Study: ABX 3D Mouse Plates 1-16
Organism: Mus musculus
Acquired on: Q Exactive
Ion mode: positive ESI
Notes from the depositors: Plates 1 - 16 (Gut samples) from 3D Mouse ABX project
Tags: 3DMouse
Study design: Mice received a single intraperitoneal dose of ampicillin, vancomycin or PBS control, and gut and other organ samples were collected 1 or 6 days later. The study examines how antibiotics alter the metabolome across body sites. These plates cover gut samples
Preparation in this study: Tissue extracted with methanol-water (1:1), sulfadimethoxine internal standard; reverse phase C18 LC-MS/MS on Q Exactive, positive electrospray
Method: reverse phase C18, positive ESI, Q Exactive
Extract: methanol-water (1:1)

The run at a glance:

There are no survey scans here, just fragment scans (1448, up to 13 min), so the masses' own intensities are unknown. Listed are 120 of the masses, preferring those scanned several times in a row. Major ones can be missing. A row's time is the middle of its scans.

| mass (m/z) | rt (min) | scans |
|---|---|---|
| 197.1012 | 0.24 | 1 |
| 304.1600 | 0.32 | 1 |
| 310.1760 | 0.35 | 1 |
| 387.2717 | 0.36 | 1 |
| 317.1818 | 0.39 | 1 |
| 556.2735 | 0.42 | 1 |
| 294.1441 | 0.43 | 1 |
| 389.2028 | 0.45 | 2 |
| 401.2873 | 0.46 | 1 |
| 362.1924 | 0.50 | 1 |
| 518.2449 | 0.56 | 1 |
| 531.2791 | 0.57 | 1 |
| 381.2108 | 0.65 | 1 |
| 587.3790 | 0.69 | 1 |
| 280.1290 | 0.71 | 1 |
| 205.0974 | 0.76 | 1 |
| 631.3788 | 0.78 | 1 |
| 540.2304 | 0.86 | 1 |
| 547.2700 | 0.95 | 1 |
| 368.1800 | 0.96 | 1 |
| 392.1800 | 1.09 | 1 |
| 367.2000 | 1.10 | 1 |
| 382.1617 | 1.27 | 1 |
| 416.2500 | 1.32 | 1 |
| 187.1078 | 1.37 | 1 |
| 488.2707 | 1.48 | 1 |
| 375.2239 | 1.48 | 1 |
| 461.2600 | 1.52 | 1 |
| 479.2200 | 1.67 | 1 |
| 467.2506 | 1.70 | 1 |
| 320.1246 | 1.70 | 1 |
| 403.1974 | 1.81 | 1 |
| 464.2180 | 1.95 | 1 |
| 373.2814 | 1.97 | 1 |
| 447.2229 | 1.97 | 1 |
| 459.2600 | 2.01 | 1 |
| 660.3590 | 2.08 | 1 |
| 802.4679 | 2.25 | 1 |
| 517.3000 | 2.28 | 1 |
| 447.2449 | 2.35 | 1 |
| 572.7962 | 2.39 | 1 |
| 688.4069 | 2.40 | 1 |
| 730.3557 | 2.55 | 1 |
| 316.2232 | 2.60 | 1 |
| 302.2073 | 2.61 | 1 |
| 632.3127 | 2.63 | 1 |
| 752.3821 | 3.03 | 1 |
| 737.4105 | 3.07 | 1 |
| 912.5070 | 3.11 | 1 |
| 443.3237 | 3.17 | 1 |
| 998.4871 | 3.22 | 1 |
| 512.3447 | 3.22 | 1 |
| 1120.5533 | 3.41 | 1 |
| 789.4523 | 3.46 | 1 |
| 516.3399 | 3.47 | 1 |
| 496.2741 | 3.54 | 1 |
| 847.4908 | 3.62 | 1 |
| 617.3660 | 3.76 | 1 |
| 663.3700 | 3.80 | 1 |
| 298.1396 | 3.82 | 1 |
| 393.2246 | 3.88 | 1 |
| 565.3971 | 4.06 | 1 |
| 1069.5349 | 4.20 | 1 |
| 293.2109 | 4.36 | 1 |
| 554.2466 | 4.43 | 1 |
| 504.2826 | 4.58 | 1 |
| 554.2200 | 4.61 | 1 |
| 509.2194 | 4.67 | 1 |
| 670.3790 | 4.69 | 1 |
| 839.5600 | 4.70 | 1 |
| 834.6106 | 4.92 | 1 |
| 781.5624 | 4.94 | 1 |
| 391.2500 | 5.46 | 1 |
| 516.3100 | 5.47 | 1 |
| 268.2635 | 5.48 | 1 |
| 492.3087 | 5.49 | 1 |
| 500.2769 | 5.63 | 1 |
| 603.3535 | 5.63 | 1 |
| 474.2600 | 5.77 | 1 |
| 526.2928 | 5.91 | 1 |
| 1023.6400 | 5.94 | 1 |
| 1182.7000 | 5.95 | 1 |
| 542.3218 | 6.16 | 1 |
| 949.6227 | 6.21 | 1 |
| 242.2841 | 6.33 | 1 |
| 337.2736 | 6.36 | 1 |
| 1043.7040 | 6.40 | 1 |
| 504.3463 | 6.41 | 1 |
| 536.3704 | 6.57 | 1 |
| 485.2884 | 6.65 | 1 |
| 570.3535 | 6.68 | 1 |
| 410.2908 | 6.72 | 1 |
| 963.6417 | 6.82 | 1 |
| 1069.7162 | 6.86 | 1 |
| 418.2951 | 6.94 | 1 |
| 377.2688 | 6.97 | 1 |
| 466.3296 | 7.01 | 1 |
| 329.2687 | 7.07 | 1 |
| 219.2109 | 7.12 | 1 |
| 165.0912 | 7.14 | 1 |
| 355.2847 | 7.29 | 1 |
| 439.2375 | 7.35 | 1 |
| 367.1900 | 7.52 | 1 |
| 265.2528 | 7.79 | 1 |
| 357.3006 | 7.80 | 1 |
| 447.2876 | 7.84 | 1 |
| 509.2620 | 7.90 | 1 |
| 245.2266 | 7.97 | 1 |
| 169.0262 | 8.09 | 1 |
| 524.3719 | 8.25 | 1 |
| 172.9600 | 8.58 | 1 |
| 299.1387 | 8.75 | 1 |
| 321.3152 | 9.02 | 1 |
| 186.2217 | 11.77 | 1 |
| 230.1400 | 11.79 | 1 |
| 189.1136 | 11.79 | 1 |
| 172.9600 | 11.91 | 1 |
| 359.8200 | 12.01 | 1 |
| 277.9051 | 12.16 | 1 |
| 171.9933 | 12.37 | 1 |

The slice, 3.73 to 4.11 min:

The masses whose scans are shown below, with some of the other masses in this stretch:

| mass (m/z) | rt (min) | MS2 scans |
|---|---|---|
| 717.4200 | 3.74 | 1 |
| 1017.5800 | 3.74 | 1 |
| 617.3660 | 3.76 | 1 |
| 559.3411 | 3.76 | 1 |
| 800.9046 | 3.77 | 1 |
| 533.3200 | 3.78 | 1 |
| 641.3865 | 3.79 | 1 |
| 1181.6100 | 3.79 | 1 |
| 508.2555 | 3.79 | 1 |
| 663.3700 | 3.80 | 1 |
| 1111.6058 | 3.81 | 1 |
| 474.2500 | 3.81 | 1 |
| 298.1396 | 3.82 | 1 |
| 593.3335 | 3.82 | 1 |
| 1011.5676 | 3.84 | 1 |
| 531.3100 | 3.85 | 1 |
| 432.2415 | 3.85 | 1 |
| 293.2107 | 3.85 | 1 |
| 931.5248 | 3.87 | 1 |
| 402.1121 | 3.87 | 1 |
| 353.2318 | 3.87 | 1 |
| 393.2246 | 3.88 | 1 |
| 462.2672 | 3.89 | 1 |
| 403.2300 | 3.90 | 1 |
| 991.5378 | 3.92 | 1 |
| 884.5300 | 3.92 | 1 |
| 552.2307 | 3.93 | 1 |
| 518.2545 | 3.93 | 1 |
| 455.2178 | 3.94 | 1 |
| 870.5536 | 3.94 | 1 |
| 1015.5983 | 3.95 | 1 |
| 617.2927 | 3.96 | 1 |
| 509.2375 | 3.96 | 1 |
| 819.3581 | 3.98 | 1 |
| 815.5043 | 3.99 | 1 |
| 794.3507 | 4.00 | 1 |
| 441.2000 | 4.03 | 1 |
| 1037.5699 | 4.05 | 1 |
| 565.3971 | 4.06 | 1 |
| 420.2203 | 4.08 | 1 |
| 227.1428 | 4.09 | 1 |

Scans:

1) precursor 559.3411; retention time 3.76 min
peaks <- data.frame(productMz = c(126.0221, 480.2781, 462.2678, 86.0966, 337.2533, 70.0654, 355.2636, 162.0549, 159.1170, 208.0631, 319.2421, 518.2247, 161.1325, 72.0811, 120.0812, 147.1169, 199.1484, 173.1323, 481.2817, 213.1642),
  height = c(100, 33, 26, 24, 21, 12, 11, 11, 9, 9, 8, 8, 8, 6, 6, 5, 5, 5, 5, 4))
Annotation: Best ion formula, uncertain: C28H51N2O7S+.
Candidates for C28H47NO7S [M+NH4]+, with the chance of each:
  0.11 CC(CCC(=O)NCCS(=O)(=O)O)C1CCC2C3C(=O)CC4CC(OCCO)CCC4(C)C3CCC12C (in silico)
  0.89 not listed
Peak assignments:
  480.2781: C26H42NO5S+
  462.2678: C26H40NO4S+
  337.2533: C16H37N2O3S+
  319.2421: C16H35N2O2S+
  213.1642: C16H21+
  199.1484: C15H19+
  173.1323: C13H17+
  162.0549: C9H8NO2+
  161.1325: C12H17+
  159.1170: C12H15+
  147.1169: C11H15+
  126.0221: C2H8NO3S+
  120.0812: C8H10N+
  86.0966: C5H12N+
  72.0811: C4H10N+
  70.0654: C4H8N+

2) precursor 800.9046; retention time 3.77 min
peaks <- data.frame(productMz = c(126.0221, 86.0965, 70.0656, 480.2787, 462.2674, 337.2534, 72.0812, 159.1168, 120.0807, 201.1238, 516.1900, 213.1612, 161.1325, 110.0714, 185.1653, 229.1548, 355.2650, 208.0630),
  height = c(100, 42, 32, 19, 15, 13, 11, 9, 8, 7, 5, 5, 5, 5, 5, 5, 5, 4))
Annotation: Fragments with one fitting formula: 159.1168 C12H15+, 120.0807 C8H10N+, 86.0965 C5H12N+, 72.0812 C4H10N+, 70.0656 C4H8N+. Commonly read as 86.0965 (leucine or isoleucine immonium), 70.0656 (proline immonium), though other structures fit.

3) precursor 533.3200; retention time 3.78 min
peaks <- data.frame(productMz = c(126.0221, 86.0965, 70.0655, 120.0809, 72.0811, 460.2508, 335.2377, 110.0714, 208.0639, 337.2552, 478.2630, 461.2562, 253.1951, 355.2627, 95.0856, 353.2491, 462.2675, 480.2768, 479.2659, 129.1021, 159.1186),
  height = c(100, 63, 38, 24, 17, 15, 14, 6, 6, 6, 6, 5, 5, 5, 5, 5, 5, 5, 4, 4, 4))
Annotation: Fragments with one fitting formula: 120.0809 C8H10N+, 110.0714 C5H8N3+, 86.0965 C5H12N+, 72.0811 C4H10N+, 70.0655 C4H8N+. Commonly read as 120.0809 (phenylalanine immonium), 86.0965 (leucine or isoleucine immonium), 70.0655 (proline immonium), though other structures fit.

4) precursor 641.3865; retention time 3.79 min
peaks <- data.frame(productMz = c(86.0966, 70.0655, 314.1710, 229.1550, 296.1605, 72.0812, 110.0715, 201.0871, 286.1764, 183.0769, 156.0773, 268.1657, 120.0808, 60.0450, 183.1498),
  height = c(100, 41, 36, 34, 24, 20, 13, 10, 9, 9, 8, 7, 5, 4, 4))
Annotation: C30H53N6O9+; most likely C30H52N6O9 as [M+H]+. No structure assigned.
Peak assignments:
  314.1710: C14H24N3O5+
  296.1605: C14H22N3O4+
  286.1764: C13H24N3O4+
  268.1657: C13H22N3O3+
  229.1550: C11H21N2O3+
  201.0871: C8H13N2O4+
  183.1498: C10H19N2O+
  183.0769: C8H11N2O3+
  156.0773: C6H10N3O2+
  120.0808: C8H10N+
  110.0715: C5H8N3+
  86.0966: C5H12N+
  72.0812: C4H10N+
  70.0655: C4H8N+
  60.0450: C2H6NO+

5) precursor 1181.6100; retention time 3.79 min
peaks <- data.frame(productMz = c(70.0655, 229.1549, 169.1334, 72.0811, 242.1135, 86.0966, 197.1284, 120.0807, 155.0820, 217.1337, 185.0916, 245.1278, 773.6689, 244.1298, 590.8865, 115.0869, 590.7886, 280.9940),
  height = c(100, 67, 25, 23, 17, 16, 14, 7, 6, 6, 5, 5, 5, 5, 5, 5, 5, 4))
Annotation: Fragments with one fitting formula: 155.0820 C7H11N2O2+, 120.0807 C8H10N+, 86.0966 C5H12N+, 72.0811 C4H10N+, 70.0655 C4H8N+. Commonly read as 86.0966 (leucine or isoleucine immonium), 70.0655 (proline immonium), though other structures fit.

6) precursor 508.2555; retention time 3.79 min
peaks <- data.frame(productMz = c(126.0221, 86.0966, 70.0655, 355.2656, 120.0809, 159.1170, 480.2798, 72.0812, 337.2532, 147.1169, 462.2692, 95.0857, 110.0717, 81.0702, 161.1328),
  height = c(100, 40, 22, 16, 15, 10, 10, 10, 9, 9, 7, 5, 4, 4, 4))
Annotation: Fragments with one fitting formula: 159.1170 C12H15+, 147.1169 C11H15+, 120.0809 C8H10N+, 86.0966 C5H12N+, 72.0812 C4H10N+, 70.0655 C4H8N+. Commonly read as 86.0966 (leucine or isoleucine immonium), 70.0655 (proline immonium), though other structures fit.

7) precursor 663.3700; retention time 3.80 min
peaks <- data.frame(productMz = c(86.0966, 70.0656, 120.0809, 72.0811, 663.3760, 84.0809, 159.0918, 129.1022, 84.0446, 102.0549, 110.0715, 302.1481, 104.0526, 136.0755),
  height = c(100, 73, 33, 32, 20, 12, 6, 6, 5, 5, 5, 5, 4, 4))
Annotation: Appears at about the same time as scan 4, and the two masses fit one molecule, C30H52N6O9, as [M+H]+ there and [M+Na]+ here. The ion is then C30H52N6NaO9+.
Peak assignments:
  663.3760: C30H52N6NaO9+ (precursor)
  302.1481: C14H21N3NaO3+
  159.0918: C10H11N2+
  136.0755: C8H10NO+
  129.1022: C6H13N2O+
  120.0809: C8H10N+
  110.0715: C5H8N3+
  102.0549: C4H8NO2+
  86.0966: C5H12N+
  84.0809: C5H10N+
  84.0446: C4H6NO+
  72.0811: C4H10N+
  70.0656: C4H8N+

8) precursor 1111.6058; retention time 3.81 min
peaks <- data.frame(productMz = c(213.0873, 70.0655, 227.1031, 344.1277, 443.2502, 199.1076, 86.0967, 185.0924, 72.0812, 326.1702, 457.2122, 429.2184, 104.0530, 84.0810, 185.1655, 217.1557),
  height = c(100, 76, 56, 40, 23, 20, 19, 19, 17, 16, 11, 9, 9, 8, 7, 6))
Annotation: Best ion formula, uncertain: C52H84N10NaO15+. Another ion of the same compound would help confirm this.
Peak assignments:
  227.1031: C10H15N2O4+
  213.0873: C9H13N2O4+
  199.1076: C9H15N2O3+
  185.1655: C10H21N2O+
  185.0924: C8H13N2O3+
  86.0967: C5H12N+
  84.0810: C5H10N+
  72.0812: C4H10N+
  70.0655: C4H8N+

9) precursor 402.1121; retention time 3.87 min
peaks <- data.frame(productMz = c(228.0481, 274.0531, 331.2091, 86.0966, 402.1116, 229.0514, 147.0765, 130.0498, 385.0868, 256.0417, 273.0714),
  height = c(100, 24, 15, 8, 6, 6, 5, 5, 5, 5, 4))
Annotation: Fragments with one fitting formula: 147.0765 C5H11N2O3+, 130.0498 C5H8NO3+, 86.0966 C5H12N+. Ranked ion formulas (unconfirmed): C13H21N3NaO10+, score 0.30.

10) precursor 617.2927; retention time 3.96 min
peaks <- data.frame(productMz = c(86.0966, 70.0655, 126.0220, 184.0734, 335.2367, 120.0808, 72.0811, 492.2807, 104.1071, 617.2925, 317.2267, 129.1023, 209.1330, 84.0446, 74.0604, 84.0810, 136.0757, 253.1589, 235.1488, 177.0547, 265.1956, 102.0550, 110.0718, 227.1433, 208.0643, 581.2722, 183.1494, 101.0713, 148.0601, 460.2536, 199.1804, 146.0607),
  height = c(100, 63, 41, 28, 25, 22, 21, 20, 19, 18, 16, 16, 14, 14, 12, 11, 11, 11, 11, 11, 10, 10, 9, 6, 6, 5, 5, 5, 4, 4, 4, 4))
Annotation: Fragments with one fitting formula: 136.0757 C8H10NO+, 129.1023 C6H13N2O+, 120.0808 C8H10N+, 104.1071 C5H14NO+, 102.0550 C4H8NO2+, 86.0966 C5H12N+, 84.0810 C5H10N+, 84.0446 C4H6NO+, 74.0604 C3H8NO+, 72.0811 C4H10N+, 70.0655 C4H8N+. Commonly read as 120.0808 (phenylalanine immonium), 104.1071 (choline), 70.0655 (proline immonium), though other structures fit. Ranked ion formulas (unconfirmed): C28H45N2O13+, score 0.29.

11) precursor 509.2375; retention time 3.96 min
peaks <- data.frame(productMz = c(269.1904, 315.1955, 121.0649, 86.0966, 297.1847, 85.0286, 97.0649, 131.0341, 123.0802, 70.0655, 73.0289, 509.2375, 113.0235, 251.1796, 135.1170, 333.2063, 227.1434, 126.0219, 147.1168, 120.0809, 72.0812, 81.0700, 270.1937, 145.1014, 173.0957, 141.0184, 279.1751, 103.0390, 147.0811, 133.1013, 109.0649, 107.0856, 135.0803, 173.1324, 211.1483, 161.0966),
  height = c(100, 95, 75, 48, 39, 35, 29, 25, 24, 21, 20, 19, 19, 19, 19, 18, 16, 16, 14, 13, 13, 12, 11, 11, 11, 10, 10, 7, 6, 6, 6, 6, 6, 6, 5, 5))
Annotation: Mass differences fit C6H8O6 to 333.2063. Fragments with one fitting formula: 173.1324 C13H17+, 147.1168 C11H15+, 145.1014 C11H13+, 135.1170 C10H15+, 133.1013 C10H13+, 131.0341 C5H7O4+, 121.0649 C8H9O+, 120.0809 C8H10N+, 113.0235 C5H5O3+, 109.0649 C7H9O+, 107.0856 C8H11+, 103.0390 C4H7O3+, 97.0649 C6H9O+, 86.0966 C5H12N+, 85.0286 C4H5O2+, 81.0700 C6H9+, 73.0289 C3H5O2+, 72.0812 C4H10N+, 70.0655 C4H8N+. Commonly read as 86.0966 (leucine or isoleucine immonium), 70.0655 (proline immonium), though other structures fit.

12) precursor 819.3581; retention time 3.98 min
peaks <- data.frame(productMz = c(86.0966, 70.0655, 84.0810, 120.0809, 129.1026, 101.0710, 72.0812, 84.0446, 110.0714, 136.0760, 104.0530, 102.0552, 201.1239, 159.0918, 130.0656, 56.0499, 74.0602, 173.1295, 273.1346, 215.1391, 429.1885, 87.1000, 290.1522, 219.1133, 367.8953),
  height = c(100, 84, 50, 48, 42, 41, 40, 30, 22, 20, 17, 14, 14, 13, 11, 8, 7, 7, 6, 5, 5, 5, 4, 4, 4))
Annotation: Fragments with one fitting formula: 159.0918 C10H11N2+, 136.0760 C8H10NO+, 130.0656 C9H8N+, 129.1026 C6H13N2O+, 120.0809 C8H10N+, 110.0714 C5H8N3+, 102.0552 C4H8NO2+, 101.0710 C4H9N2O+, 86.0966 C5H12N+, 84.0810 C5H10N+, 84.0446 C4H6NO+, 74.0602 C3H8NO+, 72.0812 C4H10N+, 70.0655 C4H8N+, 56.0499 C3H6N+. Commonly read as 136.0760 (tyrosine immonium), 120.0809 (phenylalanine immonium), 110.0714 (histidine immonium), though other structures fit.

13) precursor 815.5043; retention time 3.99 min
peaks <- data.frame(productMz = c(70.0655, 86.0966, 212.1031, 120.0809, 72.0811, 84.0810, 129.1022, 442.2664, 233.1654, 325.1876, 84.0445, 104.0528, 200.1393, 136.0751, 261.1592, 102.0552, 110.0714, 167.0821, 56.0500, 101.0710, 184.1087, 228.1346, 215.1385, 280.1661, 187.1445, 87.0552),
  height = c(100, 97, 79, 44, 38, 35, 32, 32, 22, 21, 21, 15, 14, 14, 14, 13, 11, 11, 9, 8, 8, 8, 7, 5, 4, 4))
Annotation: Fragments with one fitting formula: 167.0821 C8H11N2O2+, 129.1022 C6H13N2O+, 120.0809 C8H10N+, 110.0714 C5H8N3+, 102.0552 C4H8NO2+, 101.0710 C4H9N2O+, 86.0966 C5H12N+, 84.0810 C5H10N+, 84.0445 C4H6NO+, 72.0811 C4H10N+, 70.0655 C4H8N+, 56.0500 C3H6N+. Commonly read as 120.0809 (phenylalanine immonium), 86.0966 (leucine or isoleucine immonium), 84.0810 (lysine or pipecolate immonium), though other structures fit.

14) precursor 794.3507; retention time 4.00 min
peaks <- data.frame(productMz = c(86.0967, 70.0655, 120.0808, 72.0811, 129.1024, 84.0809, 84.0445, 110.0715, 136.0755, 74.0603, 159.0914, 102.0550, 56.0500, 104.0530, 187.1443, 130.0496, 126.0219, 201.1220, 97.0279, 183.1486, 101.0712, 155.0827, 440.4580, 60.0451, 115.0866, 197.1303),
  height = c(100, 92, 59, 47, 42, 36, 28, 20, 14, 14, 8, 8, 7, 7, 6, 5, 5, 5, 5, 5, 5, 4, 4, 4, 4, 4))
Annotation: C37H53N7NaO9S+; most likely C37H53N7O9S as [M+Na]+. No structure assigned. Likely class: Carboxylic acids and derivatives. Another ion of the same compound would help confirm this.
Peak assignments:
  201.1220: C7H18N2NaO3+
  187.1443: C9H19N2O2+
  183.1486: C10H19N2O+
  159.0914: C10H11N2+
  136.0755: C8H10NO+
  130.0496: C5H8NO3+
  129.1024: C6H13N2O+
  126.0219: C2H8NO3S+
  120.0808: C8H10N+
  115.0866: C5H11N2O+
  110.0715: C5H8N3+
  104.0530: C4H10NS+
  102.0550: C4H8NO2+
  101.0712: C4H9N2O+
  97.0279: C5H5O2+
  86.0967: C5H12N+
  84.0809: C5H10N+
  84.0445: C4H6NO+
  74.0603: C3H8NO+
  72.0811: C4H10N+
  70.0655: C4H8N+
  60.0451: C2H6NO+
  56.0500: C3H6N+

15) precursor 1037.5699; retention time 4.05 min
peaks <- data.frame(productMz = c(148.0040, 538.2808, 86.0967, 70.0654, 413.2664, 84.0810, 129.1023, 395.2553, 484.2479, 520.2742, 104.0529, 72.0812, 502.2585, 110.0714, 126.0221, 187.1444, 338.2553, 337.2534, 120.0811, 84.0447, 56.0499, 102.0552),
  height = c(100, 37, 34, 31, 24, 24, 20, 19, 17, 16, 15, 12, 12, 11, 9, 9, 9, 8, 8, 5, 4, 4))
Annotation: Fragments with one fitting formula: 129.1023 C6H13N2O+, 120.0811 C8H10N+, 110.0714 C5H8N3+, 86.0967 C5H12N+, 84.0810 C5H10N+, 72.0812 C4H10N+, 70.0654 C4H8N+. Commonly read as 86.0967 (leucine or isoleucine immonium), 84.0810 (lysine or pipecolate immonium), 70.0654 (proline immonium), though other structures fit.

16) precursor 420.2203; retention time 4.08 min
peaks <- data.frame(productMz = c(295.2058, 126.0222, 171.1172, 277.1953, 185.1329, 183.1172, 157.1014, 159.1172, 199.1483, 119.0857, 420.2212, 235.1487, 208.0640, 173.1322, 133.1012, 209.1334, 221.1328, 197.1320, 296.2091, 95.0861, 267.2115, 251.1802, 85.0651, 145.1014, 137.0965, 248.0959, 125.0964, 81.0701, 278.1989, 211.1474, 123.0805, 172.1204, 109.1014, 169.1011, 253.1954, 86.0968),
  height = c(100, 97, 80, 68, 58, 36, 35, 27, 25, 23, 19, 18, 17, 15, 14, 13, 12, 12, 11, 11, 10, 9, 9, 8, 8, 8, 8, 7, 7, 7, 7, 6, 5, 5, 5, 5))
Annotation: Ranked ion formulas (unconfirmed): C23H34NO4S+, score 0.87. The first would be C23H33NO4S as [M+H]+. Assuming C23H34NO4S+: fragments: 295.2058 C21H27O+, 277.1953 C21H25+, 267.2115 C20H27+, 253.1954 C19H25+, 251.1802 C19H23+, 248.0959 C10H18NO4S+, 235.1487 C18H19+, 221.1328 C17H17+, 209.1334 C16H17+, 208.0640 C7H14NO4S+, 199.1483 C15H19+, 197.1320 C15H17+, 185.1329 C14H17+, 183.1172 C14H15+, 173.1322 C13H17+, 171.1172 C13H15+, 169.1011 C13H13+, 159.1172 C12H15+, 157.1014 C12H13+, 145.1014 C11H13+, 137.0965 C9H13O+, 133.1012 C10H13+, 126.0222 C2H8NO3S+, 125.0964 C8H13O+, 123.0805 C8H11O+, 119.0857 C9H11+, 109.1014 C8H13+, 95.0861 C7H11+, 86.0968 C5H12N+, 85.0651 C5H9O+, 81.0701 C6H9+.

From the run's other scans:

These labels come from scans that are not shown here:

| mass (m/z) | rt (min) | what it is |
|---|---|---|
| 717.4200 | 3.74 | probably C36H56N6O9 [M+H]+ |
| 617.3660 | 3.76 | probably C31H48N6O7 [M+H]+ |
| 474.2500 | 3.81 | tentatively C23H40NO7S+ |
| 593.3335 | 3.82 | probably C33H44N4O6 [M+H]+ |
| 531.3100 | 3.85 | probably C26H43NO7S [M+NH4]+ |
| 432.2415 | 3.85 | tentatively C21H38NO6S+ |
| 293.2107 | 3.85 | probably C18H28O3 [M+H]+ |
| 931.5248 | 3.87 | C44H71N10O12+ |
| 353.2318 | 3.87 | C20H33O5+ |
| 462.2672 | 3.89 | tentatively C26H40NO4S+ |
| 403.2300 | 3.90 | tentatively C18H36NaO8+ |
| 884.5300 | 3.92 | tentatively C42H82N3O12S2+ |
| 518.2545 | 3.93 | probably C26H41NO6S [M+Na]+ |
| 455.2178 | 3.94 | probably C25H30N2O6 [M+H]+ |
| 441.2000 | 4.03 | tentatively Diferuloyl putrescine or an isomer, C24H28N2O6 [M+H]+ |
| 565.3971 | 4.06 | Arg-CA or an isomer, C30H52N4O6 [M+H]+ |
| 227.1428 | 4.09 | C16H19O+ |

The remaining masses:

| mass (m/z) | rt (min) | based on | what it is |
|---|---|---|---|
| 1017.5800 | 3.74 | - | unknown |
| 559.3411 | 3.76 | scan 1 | tentatively C28H51N2O7S+ |
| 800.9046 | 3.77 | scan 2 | unknown |
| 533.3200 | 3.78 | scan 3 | unknown |
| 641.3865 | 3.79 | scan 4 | probably C30H52N6O9 [M+H]+ |
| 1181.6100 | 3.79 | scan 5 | unknown |
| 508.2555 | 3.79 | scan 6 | unknown |
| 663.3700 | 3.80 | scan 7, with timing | probably [M+Na]+ of the molecule that gives 641.3865 (C30H52N6O9) |
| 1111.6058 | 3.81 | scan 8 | tentatively C52H84N10NaO15+ |
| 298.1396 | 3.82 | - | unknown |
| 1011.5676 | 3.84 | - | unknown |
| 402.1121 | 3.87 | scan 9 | unknown |
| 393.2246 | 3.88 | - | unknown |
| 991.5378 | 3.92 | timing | probably [2M+H]+ of the molecule that gives 518.2545 (C26H41NO6S) |
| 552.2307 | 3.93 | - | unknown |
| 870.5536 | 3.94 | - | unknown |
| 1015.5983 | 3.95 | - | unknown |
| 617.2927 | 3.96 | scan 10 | unknown |
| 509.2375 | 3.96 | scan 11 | unknown |
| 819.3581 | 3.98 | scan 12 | unknown |
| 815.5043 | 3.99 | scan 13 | unknown |
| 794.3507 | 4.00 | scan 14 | probably C37H53N7O9S [M+Na]+ |
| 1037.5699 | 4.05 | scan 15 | unknown |
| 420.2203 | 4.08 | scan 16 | unknown |

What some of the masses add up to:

- At 3.79 min, 2 masses probably come from one molecule, C30H52N6O9: 641.3865 [M+H]+ and 663.3700 [M+Na]+.
- At 3.93 min, 2 masses probably come from one molecule, C26H41NO6S: 518.2545 [M+Na]+ and 991.5378 [2M+H]+.